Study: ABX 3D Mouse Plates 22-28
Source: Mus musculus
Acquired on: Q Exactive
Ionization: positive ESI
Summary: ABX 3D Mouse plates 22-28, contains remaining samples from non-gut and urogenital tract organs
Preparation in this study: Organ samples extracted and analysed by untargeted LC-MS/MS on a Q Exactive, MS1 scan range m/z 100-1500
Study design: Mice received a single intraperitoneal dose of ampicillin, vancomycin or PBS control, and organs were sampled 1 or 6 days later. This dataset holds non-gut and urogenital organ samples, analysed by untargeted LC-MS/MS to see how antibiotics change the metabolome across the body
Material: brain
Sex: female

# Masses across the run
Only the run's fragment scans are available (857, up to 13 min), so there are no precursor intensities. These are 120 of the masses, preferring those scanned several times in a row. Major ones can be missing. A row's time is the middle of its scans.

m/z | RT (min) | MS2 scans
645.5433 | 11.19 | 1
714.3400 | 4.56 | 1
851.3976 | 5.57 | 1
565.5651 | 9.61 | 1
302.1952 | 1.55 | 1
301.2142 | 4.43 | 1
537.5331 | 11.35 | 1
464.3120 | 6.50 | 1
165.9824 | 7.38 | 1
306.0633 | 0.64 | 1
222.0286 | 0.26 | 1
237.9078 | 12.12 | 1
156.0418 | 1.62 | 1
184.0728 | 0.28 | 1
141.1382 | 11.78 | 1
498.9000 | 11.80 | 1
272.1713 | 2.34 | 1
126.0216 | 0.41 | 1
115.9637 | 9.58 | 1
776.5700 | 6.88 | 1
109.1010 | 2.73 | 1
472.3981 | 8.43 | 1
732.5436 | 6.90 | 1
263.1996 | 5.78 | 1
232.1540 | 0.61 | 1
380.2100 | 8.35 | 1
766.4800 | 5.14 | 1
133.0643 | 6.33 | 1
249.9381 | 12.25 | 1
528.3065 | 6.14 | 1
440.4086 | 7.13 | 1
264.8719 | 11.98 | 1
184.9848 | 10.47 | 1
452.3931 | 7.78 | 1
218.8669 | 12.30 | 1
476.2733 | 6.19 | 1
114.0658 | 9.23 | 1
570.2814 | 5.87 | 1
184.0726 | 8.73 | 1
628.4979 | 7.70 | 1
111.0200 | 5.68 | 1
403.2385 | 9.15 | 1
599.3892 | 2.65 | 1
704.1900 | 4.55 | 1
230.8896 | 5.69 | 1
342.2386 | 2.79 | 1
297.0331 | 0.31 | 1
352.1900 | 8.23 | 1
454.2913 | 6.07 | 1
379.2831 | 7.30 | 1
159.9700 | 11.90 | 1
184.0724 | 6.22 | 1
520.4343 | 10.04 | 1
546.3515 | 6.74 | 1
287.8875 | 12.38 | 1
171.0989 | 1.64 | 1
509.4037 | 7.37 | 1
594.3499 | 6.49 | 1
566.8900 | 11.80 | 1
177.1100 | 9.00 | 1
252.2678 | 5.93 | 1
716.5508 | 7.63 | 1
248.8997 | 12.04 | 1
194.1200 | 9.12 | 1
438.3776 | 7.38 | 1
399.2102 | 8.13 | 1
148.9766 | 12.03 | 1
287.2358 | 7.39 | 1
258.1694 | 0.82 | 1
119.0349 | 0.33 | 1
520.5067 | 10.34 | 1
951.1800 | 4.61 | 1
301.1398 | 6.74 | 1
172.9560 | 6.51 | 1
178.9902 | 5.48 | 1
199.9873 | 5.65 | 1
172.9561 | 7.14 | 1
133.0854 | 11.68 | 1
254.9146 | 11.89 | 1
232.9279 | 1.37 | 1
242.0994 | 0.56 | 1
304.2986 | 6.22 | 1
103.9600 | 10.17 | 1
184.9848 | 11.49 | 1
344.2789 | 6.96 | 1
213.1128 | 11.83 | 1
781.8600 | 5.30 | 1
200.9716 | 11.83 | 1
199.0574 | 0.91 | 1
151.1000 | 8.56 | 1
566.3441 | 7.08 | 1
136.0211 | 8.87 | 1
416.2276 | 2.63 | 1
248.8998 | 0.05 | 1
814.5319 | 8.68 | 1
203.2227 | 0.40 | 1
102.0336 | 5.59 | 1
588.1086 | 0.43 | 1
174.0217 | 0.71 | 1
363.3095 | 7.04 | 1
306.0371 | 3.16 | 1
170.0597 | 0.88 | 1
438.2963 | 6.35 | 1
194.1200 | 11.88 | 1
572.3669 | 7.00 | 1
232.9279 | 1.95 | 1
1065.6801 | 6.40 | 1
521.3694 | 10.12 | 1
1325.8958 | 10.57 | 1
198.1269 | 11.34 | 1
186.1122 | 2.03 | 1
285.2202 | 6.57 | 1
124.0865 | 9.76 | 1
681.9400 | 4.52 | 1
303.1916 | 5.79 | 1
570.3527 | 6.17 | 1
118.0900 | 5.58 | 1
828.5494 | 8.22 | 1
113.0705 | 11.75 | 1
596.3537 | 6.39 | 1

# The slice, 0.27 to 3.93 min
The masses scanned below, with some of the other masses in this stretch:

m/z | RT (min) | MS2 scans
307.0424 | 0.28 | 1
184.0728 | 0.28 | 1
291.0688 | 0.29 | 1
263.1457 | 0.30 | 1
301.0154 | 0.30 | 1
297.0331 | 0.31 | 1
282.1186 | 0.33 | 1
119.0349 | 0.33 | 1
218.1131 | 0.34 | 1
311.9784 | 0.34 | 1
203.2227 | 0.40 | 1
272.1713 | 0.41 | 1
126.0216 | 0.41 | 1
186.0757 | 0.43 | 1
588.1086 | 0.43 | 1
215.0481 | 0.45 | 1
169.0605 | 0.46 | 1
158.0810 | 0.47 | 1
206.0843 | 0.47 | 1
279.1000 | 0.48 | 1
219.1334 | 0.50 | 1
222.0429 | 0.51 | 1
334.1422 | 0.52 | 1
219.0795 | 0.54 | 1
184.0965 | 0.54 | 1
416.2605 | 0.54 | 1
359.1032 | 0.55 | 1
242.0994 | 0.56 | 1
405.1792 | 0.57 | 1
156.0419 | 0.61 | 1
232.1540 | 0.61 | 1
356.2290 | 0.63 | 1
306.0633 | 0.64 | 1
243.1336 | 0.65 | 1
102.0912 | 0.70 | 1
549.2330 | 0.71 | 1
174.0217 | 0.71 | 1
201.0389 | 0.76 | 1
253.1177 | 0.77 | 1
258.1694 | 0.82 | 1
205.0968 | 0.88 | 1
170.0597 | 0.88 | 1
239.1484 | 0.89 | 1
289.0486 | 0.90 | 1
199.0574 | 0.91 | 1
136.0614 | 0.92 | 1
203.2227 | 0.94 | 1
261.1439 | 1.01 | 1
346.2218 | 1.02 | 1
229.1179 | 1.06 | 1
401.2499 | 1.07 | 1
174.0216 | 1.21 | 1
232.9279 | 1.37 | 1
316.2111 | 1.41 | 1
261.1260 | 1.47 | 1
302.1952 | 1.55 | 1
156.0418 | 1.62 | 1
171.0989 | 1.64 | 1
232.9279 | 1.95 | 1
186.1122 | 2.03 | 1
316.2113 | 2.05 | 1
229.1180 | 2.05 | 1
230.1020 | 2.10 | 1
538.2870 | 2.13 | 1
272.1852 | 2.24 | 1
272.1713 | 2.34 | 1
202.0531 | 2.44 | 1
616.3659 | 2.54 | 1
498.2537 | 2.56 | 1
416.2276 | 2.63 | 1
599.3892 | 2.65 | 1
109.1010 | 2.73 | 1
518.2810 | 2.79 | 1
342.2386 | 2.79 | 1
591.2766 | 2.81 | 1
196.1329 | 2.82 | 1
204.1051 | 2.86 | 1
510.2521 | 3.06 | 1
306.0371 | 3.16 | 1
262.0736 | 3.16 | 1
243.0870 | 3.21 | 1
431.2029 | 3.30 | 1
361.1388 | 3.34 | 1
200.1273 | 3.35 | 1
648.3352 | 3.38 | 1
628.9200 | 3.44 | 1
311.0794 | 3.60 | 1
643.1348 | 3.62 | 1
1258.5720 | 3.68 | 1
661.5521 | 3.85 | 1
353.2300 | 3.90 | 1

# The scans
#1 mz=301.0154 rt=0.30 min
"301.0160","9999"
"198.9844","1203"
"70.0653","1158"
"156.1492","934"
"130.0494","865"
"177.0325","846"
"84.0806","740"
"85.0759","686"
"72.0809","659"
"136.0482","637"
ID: Low-mass fragments fit 85.0759 C4H9N2+, 84.0806 C5H10N+, 72.0809 C4H10N+, 70.0653 C4H8N+. Often a marker: 84.0806 (lysine or pipecolate immonium), 70.0653 (proline immonium); isomers are possible.

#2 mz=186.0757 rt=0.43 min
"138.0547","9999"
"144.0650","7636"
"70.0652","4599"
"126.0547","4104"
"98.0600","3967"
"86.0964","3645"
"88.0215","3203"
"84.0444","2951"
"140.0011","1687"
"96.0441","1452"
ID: [M+H-2H2O]+ of C8H15NO6; best candidate, uncertain: N-acetylglucosamine, CC(=O)NC1C(O)OC(CO)C(O)C1O.
Possible structures (probability):
- N-acetylglucosamine, CC(=O)NC1C(O)OC(CO)C(O)C1O as [M+H-2H2O]+ 0.58
- CC(=O)NC1C2OCC(O2)C(O)C1O as [M+H-H2O]+ 0.06
- N-Acetyl-D-Mannosamine, CC(=O)NC(C=O)C(O)C(O)C(O)CO as [M+H-2H2O]+ 0.04
- CC(=O)NC1=CC(O)C(CO)OC1O as [M+H-H2O]+ 0.04
- none of these 0.28
Peak assignments:
- m/z 70.0652 C4H8N+
- m/z 84.0444 C4H6NO+
- m/z 86.0964 C5H12N+
- m/z 96.0441 C5H6NO+
- m/z 98.0600 C5H8NO+
- m/z 126.0547 C6H8NO2+
- m/z 138.0547 C7H8NO2+
- m/z 144.0650 C6H10NO3+

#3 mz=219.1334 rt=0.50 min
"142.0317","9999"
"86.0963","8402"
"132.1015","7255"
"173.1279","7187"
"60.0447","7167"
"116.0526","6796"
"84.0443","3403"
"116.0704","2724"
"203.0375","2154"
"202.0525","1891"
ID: Ion formula C9H19N2O4+; adduct and structure open.
Peak assignments:
- m/z 60.0447 C2H6NO+
- m/z 84.0443 C4H6NO+
- m/z 86.0963 C5H12N+
- m/z 116.0704 C5H10NO2+
- m/z 132.1015 C6H14NO2+
- m/z 173.1279 C8H17N2O2+

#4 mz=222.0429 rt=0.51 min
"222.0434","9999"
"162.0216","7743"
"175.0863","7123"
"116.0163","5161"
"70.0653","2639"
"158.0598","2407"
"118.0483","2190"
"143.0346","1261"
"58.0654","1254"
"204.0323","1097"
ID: Neutral losses: H2O to 204.0323, C2H4O2 to 162.0216. Low-mass fragments fit 70.0653 C4H8N+, 58.0654 C3H8N+. Often a marker: 70.0653 (proline immonium); isomers are possible.

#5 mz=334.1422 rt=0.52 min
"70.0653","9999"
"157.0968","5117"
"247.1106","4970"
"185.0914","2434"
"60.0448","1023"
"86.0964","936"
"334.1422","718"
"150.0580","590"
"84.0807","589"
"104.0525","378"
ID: Tentatively Pro-Ser-Met, CSCCC(NC(=O)C(CO)NC(=O)C1CCCN1)C(=O)O or a related isomer (C13H23N3O5S, [M+H]+).
Possible structures for C13H23N3O5S [M+H]+ (probability):
- Pro-Ser-Met, CSCCC(NC(=O)C(CO)NC(=O)C1CCCN1)C(=O)O 0.43
- none of these 0.57
Peak assignments:
- m/z 60.0448 C2H6NO+
- m/z 70.0653 C4H8N+
- m/z 84.0807 C5H10N+
- m/z 86.0964 C5H12N+
- m/z 150.0580 C5H12NO2S+
- m/z 157.0968 C7H13N2O2+
- m/z 185.0914 C8H13N2O3+
- m/z 247.1106 C10H19N2O3S+
- m/z 334.1422 C13H24N3O5S+ (precursor)

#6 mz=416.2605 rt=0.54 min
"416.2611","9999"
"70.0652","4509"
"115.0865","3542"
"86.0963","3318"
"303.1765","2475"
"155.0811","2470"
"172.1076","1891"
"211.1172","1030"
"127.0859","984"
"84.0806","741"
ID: Low-mass fragments fit 172.1076 C7H14N3O2+, 155.0811 C7H11N2O2+, 127.0859 C6H11N2O+, 115.0865 C5H11N2O+, 86.0963 C5H12N+, 84.0806 C5H10N+, 70.0652 C4H8N+. Often a marker: 86.0963 (leucine or isoleucine immonium), 84.0806 (lysine or pipecolate immonium), 70.0652 (proline immonium); isomers are possible.

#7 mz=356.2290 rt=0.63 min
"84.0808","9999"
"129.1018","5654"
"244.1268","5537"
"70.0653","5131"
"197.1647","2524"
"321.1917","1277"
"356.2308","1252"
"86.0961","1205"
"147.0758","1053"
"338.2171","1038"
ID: Neutral losses: H2O + NH3 to 321.1917. Low-mass fragments fit 147.0758 C5H11N2O3+, 129.1018 C6H13N2O+, 86.0961 C5H12N+, 84.0808 C5H10N+, 70.0653 C4H8N+. Often a marker: 84.0808 (lysine or pipecolate immonium), 70.0653 (proline immonium); isomers are possible.

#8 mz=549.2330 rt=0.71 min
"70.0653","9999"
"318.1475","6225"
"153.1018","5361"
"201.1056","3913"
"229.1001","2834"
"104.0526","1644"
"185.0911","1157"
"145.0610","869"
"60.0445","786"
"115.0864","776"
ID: Low-mass fragments fit 153.1018 C8H13N2O+, 145.0610 C5H9N2O3+, 115.0864 C5H11N2O+, 70.0653 C4H8N+, 60.0445 C2H6NO+. Often a marker: 70.0653 (proline immonium); isomers are possible.

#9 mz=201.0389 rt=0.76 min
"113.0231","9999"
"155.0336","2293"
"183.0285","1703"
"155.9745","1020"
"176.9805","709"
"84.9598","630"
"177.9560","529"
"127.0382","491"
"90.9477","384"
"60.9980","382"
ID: Ion C8H9O6+, likely [M+H]+ of C8H8O6; structure open.
Peak assignments:
- m/z 113.0231 C5H5O3+
- m/z 127.0382 C6H7O3+
- m/z 155.0336 C7H7O4+
- m/z 183.0285 C8H7O5+

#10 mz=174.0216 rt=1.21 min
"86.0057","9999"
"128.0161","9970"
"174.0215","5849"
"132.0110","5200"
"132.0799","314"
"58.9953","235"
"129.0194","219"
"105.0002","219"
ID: Ion C6H8NO3S+, likely [M+H]+ of C6H7NO3S; structure open.
Possible structures for C6H7NO3S [M+H]+ (probability):
- CC(=O)C1=NC(C(=O)O)CS1 (in silico) 0.21
- 7-oxo-4-thia-1-azabicyclo[3.2.0]heptane-2-carboxylic acid, O=C(O)C1CSC2CC(=O)N21 0.07
- none of these 0.72
Peak assignments:
- m/z 86.0057 C3H4NS+
- m/z 128.0161 C5H6NOS+
- m/z 132.0110 C4H6NO2S+
- m/z 174.0215 C6H8NO3S+ (precursor)

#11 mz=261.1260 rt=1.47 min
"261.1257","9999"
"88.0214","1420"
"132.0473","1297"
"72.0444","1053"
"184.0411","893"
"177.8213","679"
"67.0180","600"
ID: Ion C11H21N2O3S+, likely [M+H]+ of C11H20N2O3S; structure open. Class: Carboxylic acids and derivatives.
Peak assignments:
- m/z 67.0180 C4H3O+
- m/z 72.0444 C3H6NO+
- m/z 88.0214 C3H6NS+
- m/z 132.0473 C5H10NOS+
- m/z 261.1257 C11H21N2O3S+ (precursor)

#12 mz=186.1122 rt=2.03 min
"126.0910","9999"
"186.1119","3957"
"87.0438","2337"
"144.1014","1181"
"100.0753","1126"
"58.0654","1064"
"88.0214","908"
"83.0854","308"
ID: Ion formula probably C9H16NO3+.
Peak assignments:
- m/z 58.0654 C3H8N+
- m/z 87.0438 C4H7O2+
- m/z 100.0753 C5H10NO+
- m/z 126.0910 C7H12NO+
- m/z 144.1014 C7H14NO2+
- m/z 186.1119 C9H16NO3+ (precursor)

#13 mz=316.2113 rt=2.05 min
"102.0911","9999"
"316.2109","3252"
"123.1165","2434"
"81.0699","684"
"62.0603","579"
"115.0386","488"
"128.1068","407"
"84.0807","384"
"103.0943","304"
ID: Ion C16H30NO5+, likely [M+H]+ of C16H29NO5; structure open.
Possible structures for C16H29NO5 [M+H]+ (probability):
- COC(=O)CCC(=O)OCCN1C(C)(C)CC(O)CC1(C)C 0.11
- CC1(C)CC(OC(=O)CCCC(=O)O)CC(C)(C)N1CCO (in silico) 0.03
- COC(=O)CCC(=O)OC1CC(C)(C)N(CCO)C(C)(C)C1 (in silico) 0.03
- none of these 0.83
Peak assignments:
- m/z 62.0603 C2H8NO+
- m/z 81.0699 C6H9+
- m/z 102.0911 C5H12NO+
- m/z 115.0386 C5H7O3+
- m/z 123.1165 C9H15+
- m/z 128.1068 C7H14NO+
- m/z 316.2109 C16H30NO5+ (precursor)

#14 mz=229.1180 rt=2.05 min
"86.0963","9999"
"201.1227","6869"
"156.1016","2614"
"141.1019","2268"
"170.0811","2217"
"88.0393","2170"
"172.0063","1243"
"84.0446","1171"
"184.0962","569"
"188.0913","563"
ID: Ion formula C10H17N2O4+; adduct and structure open. Class: Carboxylic acids and derivatives.
Peak assignments:
- m/z 84.0446 C4H6NO+
- m/z 86.0963 C5H12N+
- m/z 88.0393 C3H6NO2+
- m/z 141.1019 C7H13N2O+
- m/z 156.1016 C8H14NO2+
- m/z 170.0811 C8H12NO3+
- m/z 184.0962 C9H14NO3+
- m/z 188.0913 C8H14NO4+
- m/z 201.1227 C9H17N2O3+

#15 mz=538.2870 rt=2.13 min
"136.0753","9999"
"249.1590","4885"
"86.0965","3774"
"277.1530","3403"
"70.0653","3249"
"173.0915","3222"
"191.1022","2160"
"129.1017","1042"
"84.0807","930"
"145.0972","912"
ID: Low-mass fragments fit 173.0915 C7H13N2O3+, 145.0972 C6H13N2O2+, 136.0753 C8H10NO+, 129.1017 C6H13N2O+, 86.0965 C5H12N+, 84.0807 C5H10N+, 70.0653 C4H8N+. Often a marker: 136.0753 (tyrosine immonium), 86.0965 (leucine or isoleucine immonium), 70.0653 (proline immonium); isomers are possible. Candidate ion formulas, none certain: C28H41N3NaO6+ 0.17.

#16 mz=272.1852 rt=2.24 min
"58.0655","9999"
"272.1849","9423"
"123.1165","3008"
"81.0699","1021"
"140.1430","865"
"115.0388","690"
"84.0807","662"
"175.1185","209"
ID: Ion C14H26NO4+, likely [M+H]+ of C14H25NO4; structure open.
Possible structures for C14H25NO4 [M+H]+ (probability):
- COC(=O)CCC(=O)OC1CC(C)(C)NC(C)(C)C1 0.25
- CC1(C)CC(OC(=O)CCCC(=O)O)CC(C)(C)N1 0.23
- CC(CC(=O)OC1CC(C)(C)NC(C)(C)C1)C(=O)O 0.04
- none of these 0.48
Peak assignments:
- m/z 58.0655 C3H8N+
- m/z 81.0699 C6H9+
- m/z 84.0807 C5H10N+
- m/z 115.0388 C5H7O3+
- m/z 123.1165 C9H15+
- m/z 140.1430 C9H18N+
- m/z 272.1849 C14H26NO4+ (precursor)

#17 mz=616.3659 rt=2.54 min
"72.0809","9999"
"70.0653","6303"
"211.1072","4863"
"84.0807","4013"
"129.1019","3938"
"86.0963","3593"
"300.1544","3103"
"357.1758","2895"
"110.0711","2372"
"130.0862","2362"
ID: Low-mass fragments fit 130.0862 C6H12NO2+, 129.1019 C6H13N2O+, 110.0711 C5H8N3+, 86.0963 C5H12N+, 84.0807 C5H10N+, 72.0809 C4H10N+, 70.0653 C4H8N+. Often a marker: 110.0711 (histidine immonium), 86.0963 (leucine or isoleucine immonium), 84.0807 (lysine or pipecolate immonium); isomers are possible. Candidate ion formulas, none certain: C30H51N5NaO7+ 0.11.

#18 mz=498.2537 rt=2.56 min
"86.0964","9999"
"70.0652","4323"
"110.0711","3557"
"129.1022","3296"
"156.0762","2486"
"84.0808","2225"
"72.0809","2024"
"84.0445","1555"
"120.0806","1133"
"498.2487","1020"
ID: Ion C20H37N5NaO8+, likely [M+Na]+ of C20H37N5O8; structure open. Another ion of the same compound would help confirm this.
Peak assignments:
- m/z 70.0652 C4H8N+
- m/z 72.0809 C4H10N+
- m/z 84.0445 C4H6NO+
- m/z 84.0808 C5H10N+
- m/z 86.0964 C5H12N+
- m/z 110.0711 C5H8N3+
- m/z 120.0806 C8H10N+
- m/z 129.1022 C6H13N2O+
- m/z 156.0762 C6H10N3O2+
- m/z 498.2487 C20H37N5NaO8+ (precursor)

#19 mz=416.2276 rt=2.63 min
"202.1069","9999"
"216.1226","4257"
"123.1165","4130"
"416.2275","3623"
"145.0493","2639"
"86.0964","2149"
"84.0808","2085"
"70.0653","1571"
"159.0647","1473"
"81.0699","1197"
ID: Ion C20H34NO8+, likely [M+H]+ of C20H33NO8; structure open.
Possible structures for C20H33NO8 [M+H]+ (probability):
- COC(=O)CCC(=O)OC1CC(C)(C)N(CCOC(=O)CCC(=O)O)C(C)(C)C1 (in silico) 0.21
- none of these 0.79
Peak assignments:
- m/z 70.0653 C4H8N+
- m/z 81.0699 C6H9+
- m/z 84.0808 C5H10N+
- m/z 86.0964 C5H12N+
- m/z 123.1165 C9H15+
- m/z 145.0493 C6H9O4+
- m/z 159.0647 C7H11O4+
- m/z 202.1069 C9H16NO4+
- m/z 216.1226 C10H18NO4+
- m/z 416.2275 C20H34NO8+ (precursor)

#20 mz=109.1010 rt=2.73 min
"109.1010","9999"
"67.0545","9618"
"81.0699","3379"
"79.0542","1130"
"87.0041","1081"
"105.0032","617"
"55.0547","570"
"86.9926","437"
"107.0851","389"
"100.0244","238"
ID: Ion formula C8H13+; adduct and structure open.
Peak assignments:
- m/z 55.0547 C4H7+
- m/z 67.0545 C5H7+
- m/z 79.0542 C6H7+
- m/z 81.0699 C6H9+
- m/z 109.1010 C8H13+ (precursor)

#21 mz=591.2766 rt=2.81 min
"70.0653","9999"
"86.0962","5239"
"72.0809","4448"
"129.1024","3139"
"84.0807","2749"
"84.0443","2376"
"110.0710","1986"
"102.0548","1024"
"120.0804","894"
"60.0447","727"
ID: Ion C27H39N6O9+, likely [M+H]+ of C27H38N6O9; structure open.
Possible structures for C27H38N6O9 [M+H]+ (probability):
- CC(C)C(NC(=O)C1CCCN1C(=O)C(N)CC(=O)O)C(=O)NC(CC(N)=O)C(=O)NC(Cc1ccccc1)C(=O)O (in silico) 0.21
- none of these 0.79
Peak assignments:
- m/z 60.0447 C2H6NO+
- m/z 70.0653 C4H8N+
- m/z 72.0809 C4H10N+
- m/z 84.0443 C4H6NO+
- m/z 84.0807 C5H10N+
- m/z 86.0962 C5H12N+
- m/z 102.0548 C4H8NO2+
- m/z 110.0710 C5H8N3+
- m/z 120.0804 C8H10N+
- m/z 129.1024 C6H13N2O+

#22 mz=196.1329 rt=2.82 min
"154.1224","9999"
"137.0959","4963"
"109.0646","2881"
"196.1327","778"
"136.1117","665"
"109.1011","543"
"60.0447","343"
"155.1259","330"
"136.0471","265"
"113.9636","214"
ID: Ion formula C11H18NO2+; adduct and structure open.
Peak assignments:
- m/z 109.0646 C7H9O+
- m/z 109.1011 C8H13+
- m/z 136.1117 C9H14N+
- m/z 137.0959 C9H13O+
- m/z 154.1224 C9H16NO+
- m/z 196.1327 C11H18NO2+ (precursor)

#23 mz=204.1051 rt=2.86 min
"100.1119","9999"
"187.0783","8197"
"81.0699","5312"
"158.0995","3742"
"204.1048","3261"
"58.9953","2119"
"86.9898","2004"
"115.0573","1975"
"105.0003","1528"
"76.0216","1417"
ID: Ion formula C9H18NO2S+; adduct and structure open. Class: Carboxylic acids and derivatives.
Peak assignments:
- m/z 58.9953 C2H3S+
- m/z 76.0216 C2H6NS+
- m/z 81.0699 C6H9+
- m/z 86.9898 C3H3OS+
- m/z 100.1119 C6H14N+
- m/z 105.0003 C3H5O2S+
- m/z 115.0573 C6H11S+
- m/z 158.0995 C8H16NS+
- m/z 187.0783 C9H15O2S+
- m/z 204.1048 C9H18NO2S+ (precursor)

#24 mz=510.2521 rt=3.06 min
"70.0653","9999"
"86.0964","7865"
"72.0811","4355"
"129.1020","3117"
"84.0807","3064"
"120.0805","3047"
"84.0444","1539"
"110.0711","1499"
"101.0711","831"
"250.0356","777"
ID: Low-mass fragments fit 129.1020 C6H13N2O+, 120.0805 C8H10N+, 110.0711 C5H8N3+, 101.0711 C4H9N2O+, 86.0964 C5H12N+, 84.0807 C5H10N+, 84.0444 C4H6NO+, 72.0811 C4H10N+, 70.0653 C4H8N+. Often a marker: 120.0805 (phenylalanine immonium), 86.0964 (leucine or isoleucine immonium), 84.0807 (lysine or pipecolate immonium); isomers are possible. Candidate ion formulas, none certain: C21H37N5NaO8+ 0.08.

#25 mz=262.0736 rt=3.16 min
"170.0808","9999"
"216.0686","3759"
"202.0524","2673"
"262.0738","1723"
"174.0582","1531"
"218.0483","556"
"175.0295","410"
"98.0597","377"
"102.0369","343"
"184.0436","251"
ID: Ion formula probably C10H16NO5S+. Class: Carboxylic acids and derivatives.
Peak assignments:
- m/z 170.0808 C8H12NO3+
- m/z 174.0582 C7H12NO2S+
- m/z 202.0524 C8H12NO3S+
- m/z 216.0686 C9H14NO3S+
- m/z 218.0483 C8H12NO4S+
- m/z 262.0738 C10H16NO5S+ (precursor)

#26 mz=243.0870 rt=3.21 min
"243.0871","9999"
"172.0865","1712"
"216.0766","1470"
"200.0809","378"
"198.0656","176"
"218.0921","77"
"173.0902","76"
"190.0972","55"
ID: Level 2: lumichrome | C12H10N4O2 | [M+H]+ | Cc1cc2nc3[nH]c(=O)[nH]c(=O)c3nc2cc1C.
Peak assignments:
- m/z 172.0865 C10H10N3+
- m/z 198.0656 C11H8N3O+
- m/z 200.0809 C11H10N3O+
- m/z 216.0766 C11H10N3O2+
- m/z 243.0871 C12H11N4O2+ (precursor)

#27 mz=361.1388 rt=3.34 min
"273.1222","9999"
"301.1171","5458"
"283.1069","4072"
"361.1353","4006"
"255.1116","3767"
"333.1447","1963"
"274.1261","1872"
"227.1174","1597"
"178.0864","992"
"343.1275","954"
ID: Ion C18H21N2O6+, likely [M+H]+ of C18H20N2O6; structure open.
Possible structures for C18H20N2O6 [M+H]+ (probability):
- CC1=C(CCC(=O)O)C(=Cc2[nH]c(C=O)c(C)c2CCC(=O)O)NC1=O (in silico) 0.09
- Cc1c(-c2[nH]c(C=O)c(CCC(=O)O)c2C)[nH]c(C=O)c1CCC(=O)O (in silico) 0.03
- Cc1c(C=O)[nH]c(-c2[nH]c(C=O)c(C)c2CCC(=O)O)c1CCC(=O)O (in silico) 0.03
- none of these 0.85
Peak assignments:
- m/z 178.0864 C10H12NO2+
- m/z 227.1174 C14H15N2O+
- m/z 255.1116 C15H15N2O2+
- m/z 273.1222 C15H17N2O3+
- m/z 283.1069 C16H15N2O3+
- m/z 301.1171 C16H17N2O4+
- m/z 333.1447 C17H21N2O5+
- m/z 343.1275 C18H19N2O5+
- m/z 361.1353 C18H21N2O6+ (precursor)

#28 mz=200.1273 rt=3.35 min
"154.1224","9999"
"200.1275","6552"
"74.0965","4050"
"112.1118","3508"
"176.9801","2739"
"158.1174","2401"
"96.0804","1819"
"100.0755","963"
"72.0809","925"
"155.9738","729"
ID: Ion C10H18NO3+, likely [M+H]+ of C10H17NO3; structure open.
Possible structures for C10H17NO3 [M+H]+ (probability):
- CC(=O)CC(C)=NC(C(=O)O)C(C)C (in silico) 0.15
- none of these 0.85
Peak assignments:
- m/z 72.0809 C4H10N+
- m/z 74.0965 C4H12N+
- m/z 96.0804 C6H10N+
- m/z 100.0755 C5H10NO+
- m/z 112.1118 C7H14N+
- m/z 154.1224 C9H16NO+
- m/z 158.1174 C8H16NO2+
- m/z 200.1275 C10H18NO3+ (precursor)

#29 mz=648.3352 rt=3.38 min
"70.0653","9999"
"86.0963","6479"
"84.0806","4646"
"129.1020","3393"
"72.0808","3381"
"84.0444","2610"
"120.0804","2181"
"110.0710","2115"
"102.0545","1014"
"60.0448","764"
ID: Low-mass fragments fit 129.1020 C6H13N2O+, 120.0804 C8H10N+, 110.0710 C5H8N3+, 102.0545 C4H8NO2+, 86.0963 C5H12N+, 84.0806 C5H10N+, 84.0444 C4H6NO+, 72.0808 C4H10N+, 70.0653 C4H8N+, 60.0448 C2H6NO+. Often a marker: 120.0804 (phenylalanine immonium), 110.0710 (histidine immonium), 86.0963 (leucine or isoleucine immonium); isomers are possible.

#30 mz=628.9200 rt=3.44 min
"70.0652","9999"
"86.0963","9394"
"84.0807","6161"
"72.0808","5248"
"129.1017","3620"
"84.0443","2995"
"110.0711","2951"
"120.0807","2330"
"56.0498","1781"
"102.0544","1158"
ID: Low-mass fragments fit 129.1017 C6H13N2O+, 120.0807 C8H10N+, 110.0711 C5H8N3+, 102.0544 C4H8NO2+, 86.0963 C5H12N+, 84.0807 C5H10N+, 84.0443 C4H6NO+, 72.0808 C4H10N+, 70.0652 C4H8N+, 56.0498 C3H6N+. Often a marker: 120.0807 (phenylalanine immonium), 110.0711 (histidine immonium), 86.0963 (leucine or isoleucine immonium); isomers are possible.

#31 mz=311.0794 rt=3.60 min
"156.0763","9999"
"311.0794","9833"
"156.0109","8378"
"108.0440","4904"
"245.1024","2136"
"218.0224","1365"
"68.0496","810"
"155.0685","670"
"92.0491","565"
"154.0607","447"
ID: C12H14N4O4S, seen as [M+H]+. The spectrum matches Sulfadimethoxine, COc1cc(NS(=O)(=O)c2ccc(N)cc2)nc(OC)n1 (MSI level 2). Alternative with the same formula: Sulfadoxine (COc1ncnc(NS(=O)(=O)c2ccc(N)cc2)c1OC).
Peak assignments:
- m/z 92.0491 C6H6N+
- m/z 108.0440 C6H6NO+
- m/z 154.0607 C6H8N3O2+
- m/z 156.0109 C6H6NO2S+
- m/z 156.0763 C6H10N3O2+
- m/z 218.0224 C6H8N3O4S+
- m/z 245.1024 C12H13N4O2+
- m/z 311.0794 C12H15N4O4S+ (precursor)

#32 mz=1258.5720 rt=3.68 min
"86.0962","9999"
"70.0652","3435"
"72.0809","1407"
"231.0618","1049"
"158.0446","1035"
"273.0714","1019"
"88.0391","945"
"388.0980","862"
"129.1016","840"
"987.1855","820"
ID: Low-mass fragments fit 158.0446 C6H8NO4+, 129.1016 C6H13N2O+, 88.0391 C3H6NO2+, 86.0962 C5H12N+, 72.0809 C4H10N+, 70.0652 C4H8N+. Often a marker: 86.0962 (leucine or isoleucine immonium), 70.0652 (proline immonium); isomers are possible.

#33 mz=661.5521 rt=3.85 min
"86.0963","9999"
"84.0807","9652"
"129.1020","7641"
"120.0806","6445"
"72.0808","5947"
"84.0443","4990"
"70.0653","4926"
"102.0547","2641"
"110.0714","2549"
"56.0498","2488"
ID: Low-mass fragments fit 129.1020 C6H13N2O+, 120.0806 C8H10N+, 110.0714 C5H8N3+, 102.0547 C4H8NO2+, 86.0963 C5H12N+, 84.0807 C5H10N+, 84.0443 C4H6NO+, 72.0808 C4H10N+, 70.0653 C4H8N+, 56.0498 C3H6N+. Often a marker: 120.0806 (phenylalanine immonium), 110.0714 (histidine immonium), 86.0963 (leucine or isoleucine immonium); isomers are possible.

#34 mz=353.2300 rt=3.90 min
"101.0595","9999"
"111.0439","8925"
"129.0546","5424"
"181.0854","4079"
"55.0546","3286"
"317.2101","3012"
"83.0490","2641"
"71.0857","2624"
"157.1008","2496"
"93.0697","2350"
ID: Ion formula C20H33O5+; adduct and structure open.
Peak assignments:
- m/z 55.0546 C4H7+
- m/z 71.0857 C5H11+
- m/z 83.0490 C5H7O+
- m/z 93.0697 C7H9+
- m/z 101.0595 C5H9O2+
- m/z 111.0439 C6H7O2+
- m/z 129.0546 C6H9O3+
- m/z 157.1008 C12H13+
- m/z 181.0854 C10H13O3+
- m/z 317.2101 C20H29O3+

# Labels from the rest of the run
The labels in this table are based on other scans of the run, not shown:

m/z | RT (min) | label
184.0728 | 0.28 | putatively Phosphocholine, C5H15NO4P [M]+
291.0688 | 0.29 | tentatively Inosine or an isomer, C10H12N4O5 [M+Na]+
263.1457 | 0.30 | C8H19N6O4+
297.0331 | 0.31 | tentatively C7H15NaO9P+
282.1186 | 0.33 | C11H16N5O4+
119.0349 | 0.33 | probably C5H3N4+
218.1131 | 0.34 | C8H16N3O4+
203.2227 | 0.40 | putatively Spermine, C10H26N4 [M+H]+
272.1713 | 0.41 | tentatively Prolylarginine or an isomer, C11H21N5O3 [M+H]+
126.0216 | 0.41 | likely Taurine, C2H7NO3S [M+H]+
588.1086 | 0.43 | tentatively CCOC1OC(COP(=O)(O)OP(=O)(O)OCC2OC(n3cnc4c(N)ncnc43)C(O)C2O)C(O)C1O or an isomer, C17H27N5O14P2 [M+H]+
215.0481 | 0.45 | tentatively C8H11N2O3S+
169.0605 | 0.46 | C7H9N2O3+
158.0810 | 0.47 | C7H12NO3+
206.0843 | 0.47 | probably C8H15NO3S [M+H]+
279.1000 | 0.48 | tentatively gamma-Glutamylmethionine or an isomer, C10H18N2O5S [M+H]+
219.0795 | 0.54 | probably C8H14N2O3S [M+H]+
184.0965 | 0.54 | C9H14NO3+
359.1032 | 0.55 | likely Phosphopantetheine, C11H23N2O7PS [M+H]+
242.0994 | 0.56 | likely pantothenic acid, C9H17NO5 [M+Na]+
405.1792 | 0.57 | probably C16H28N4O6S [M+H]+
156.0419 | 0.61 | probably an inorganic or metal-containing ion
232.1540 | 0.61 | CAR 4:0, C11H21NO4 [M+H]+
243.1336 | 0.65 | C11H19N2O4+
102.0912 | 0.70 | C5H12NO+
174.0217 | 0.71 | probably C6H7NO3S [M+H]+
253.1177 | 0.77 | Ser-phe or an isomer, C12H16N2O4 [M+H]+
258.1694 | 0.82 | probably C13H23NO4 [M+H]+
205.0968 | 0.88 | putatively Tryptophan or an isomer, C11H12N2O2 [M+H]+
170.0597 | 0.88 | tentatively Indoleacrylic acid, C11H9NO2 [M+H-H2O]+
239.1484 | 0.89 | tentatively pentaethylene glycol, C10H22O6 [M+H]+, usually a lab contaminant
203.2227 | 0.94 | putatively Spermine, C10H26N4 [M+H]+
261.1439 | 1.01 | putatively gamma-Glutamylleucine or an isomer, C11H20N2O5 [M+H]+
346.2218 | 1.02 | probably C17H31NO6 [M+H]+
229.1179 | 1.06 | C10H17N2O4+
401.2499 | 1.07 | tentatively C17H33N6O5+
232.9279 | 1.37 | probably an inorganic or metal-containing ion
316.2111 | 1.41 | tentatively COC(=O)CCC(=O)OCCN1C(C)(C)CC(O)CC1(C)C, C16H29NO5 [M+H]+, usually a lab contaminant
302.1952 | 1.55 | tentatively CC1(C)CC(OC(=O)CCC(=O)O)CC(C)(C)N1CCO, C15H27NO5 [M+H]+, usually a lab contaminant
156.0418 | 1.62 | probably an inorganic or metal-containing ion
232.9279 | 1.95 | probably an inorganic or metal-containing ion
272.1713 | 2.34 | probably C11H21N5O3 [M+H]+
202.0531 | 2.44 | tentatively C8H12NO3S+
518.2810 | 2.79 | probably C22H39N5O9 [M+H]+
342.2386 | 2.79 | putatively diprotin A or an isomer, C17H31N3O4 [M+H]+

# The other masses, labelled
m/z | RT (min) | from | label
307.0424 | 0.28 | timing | probably [M+K]+ of the molecule that gives 291.0688 (tentatively Inosine or an isomer)
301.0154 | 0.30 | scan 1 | unknown
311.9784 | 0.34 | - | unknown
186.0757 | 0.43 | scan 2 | tentatively N-acetylglucosamine, C8H15NO6 [M+H-2H2O]+
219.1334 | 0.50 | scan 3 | C9H19N2O4+
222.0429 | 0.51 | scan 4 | unknown
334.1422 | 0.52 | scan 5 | tentatively Pro-Ser-Met or an isomer, C13H23N3O5S [M+H]+
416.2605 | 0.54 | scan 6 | unknown
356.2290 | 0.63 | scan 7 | unknown
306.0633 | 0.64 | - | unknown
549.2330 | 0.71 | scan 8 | unknown
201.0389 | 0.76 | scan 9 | probably C8H8O6 [M+H]+
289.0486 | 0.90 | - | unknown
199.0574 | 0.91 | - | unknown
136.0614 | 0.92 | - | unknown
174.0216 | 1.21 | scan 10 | probably C6H7NO3S [M+H]+
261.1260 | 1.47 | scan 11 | probably C11H20N2O3S [M+H]+
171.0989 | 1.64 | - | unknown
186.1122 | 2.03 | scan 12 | tentatively C9H16NO3+
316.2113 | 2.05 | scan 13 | probably C16H29NO5 [M+H]+
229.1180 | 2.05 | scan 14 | C10H17N2O4+
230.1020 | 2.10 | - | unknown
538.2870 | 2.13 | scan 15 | unknown
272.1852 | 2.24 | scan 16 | probably C14H25NO4 [M+H]+
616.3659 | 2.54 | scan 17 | unknown
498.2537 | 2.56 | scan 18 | probably C20H37N5O8 [M+Na]+
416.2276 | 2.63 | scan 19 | probably C20H33NO8 [M+H]+
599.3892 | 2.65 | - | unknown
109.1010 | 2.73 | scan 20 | C8H13+
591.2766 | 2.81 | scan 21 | probably C27H38N6O9 [M+H]+
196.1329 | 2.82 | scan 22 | C11H18NO2+
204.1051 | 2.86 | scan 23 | C9H18NO2S+
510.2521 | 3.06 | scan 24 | unknown
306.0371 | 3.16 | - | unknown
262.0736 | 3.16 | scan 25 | tentatively C10H16NO5S+
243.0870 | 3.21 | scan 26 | putatively lumichrome, C12H10N4O2 [M+H]+
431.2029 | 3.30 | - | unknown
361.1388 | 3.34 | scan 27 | probably C18H20N2O6 [M+H]+
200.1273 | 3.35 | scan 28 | probably C10H17NO3 [M+H]+
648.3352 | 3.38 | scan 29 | unknown
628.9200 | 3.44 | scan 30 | unknown
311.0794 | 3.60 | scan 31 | putatively Sulfadimethoxine or an isomer, C12H14N4O4S [M+H]+, often an added standard
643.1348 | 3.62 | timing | probably [2M+Na]+ of the molecule that gives 311.0794 (putatively Sulfadimethoxine or an isomer), often an added standard
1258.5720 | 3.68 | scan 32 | unknown
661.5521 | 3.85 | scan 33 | unknown
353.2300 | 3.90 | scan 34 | C20H33O5+

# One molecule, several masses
- At 0.29 min, 2 masses probably come from one molecule, tentatively Inosine or an isomer (C10H12N4O5): 291.0688 [M+Na]+ and 307.0424 [M+K]+.
- At 3.60 min, 2 masses probably come from one molecule, putatively Sulfadimethoxine or an isomer (C12H14N4O4S), often an added standard: 311.0794 [M+H]+ and 643.1348 [2M+Na]+.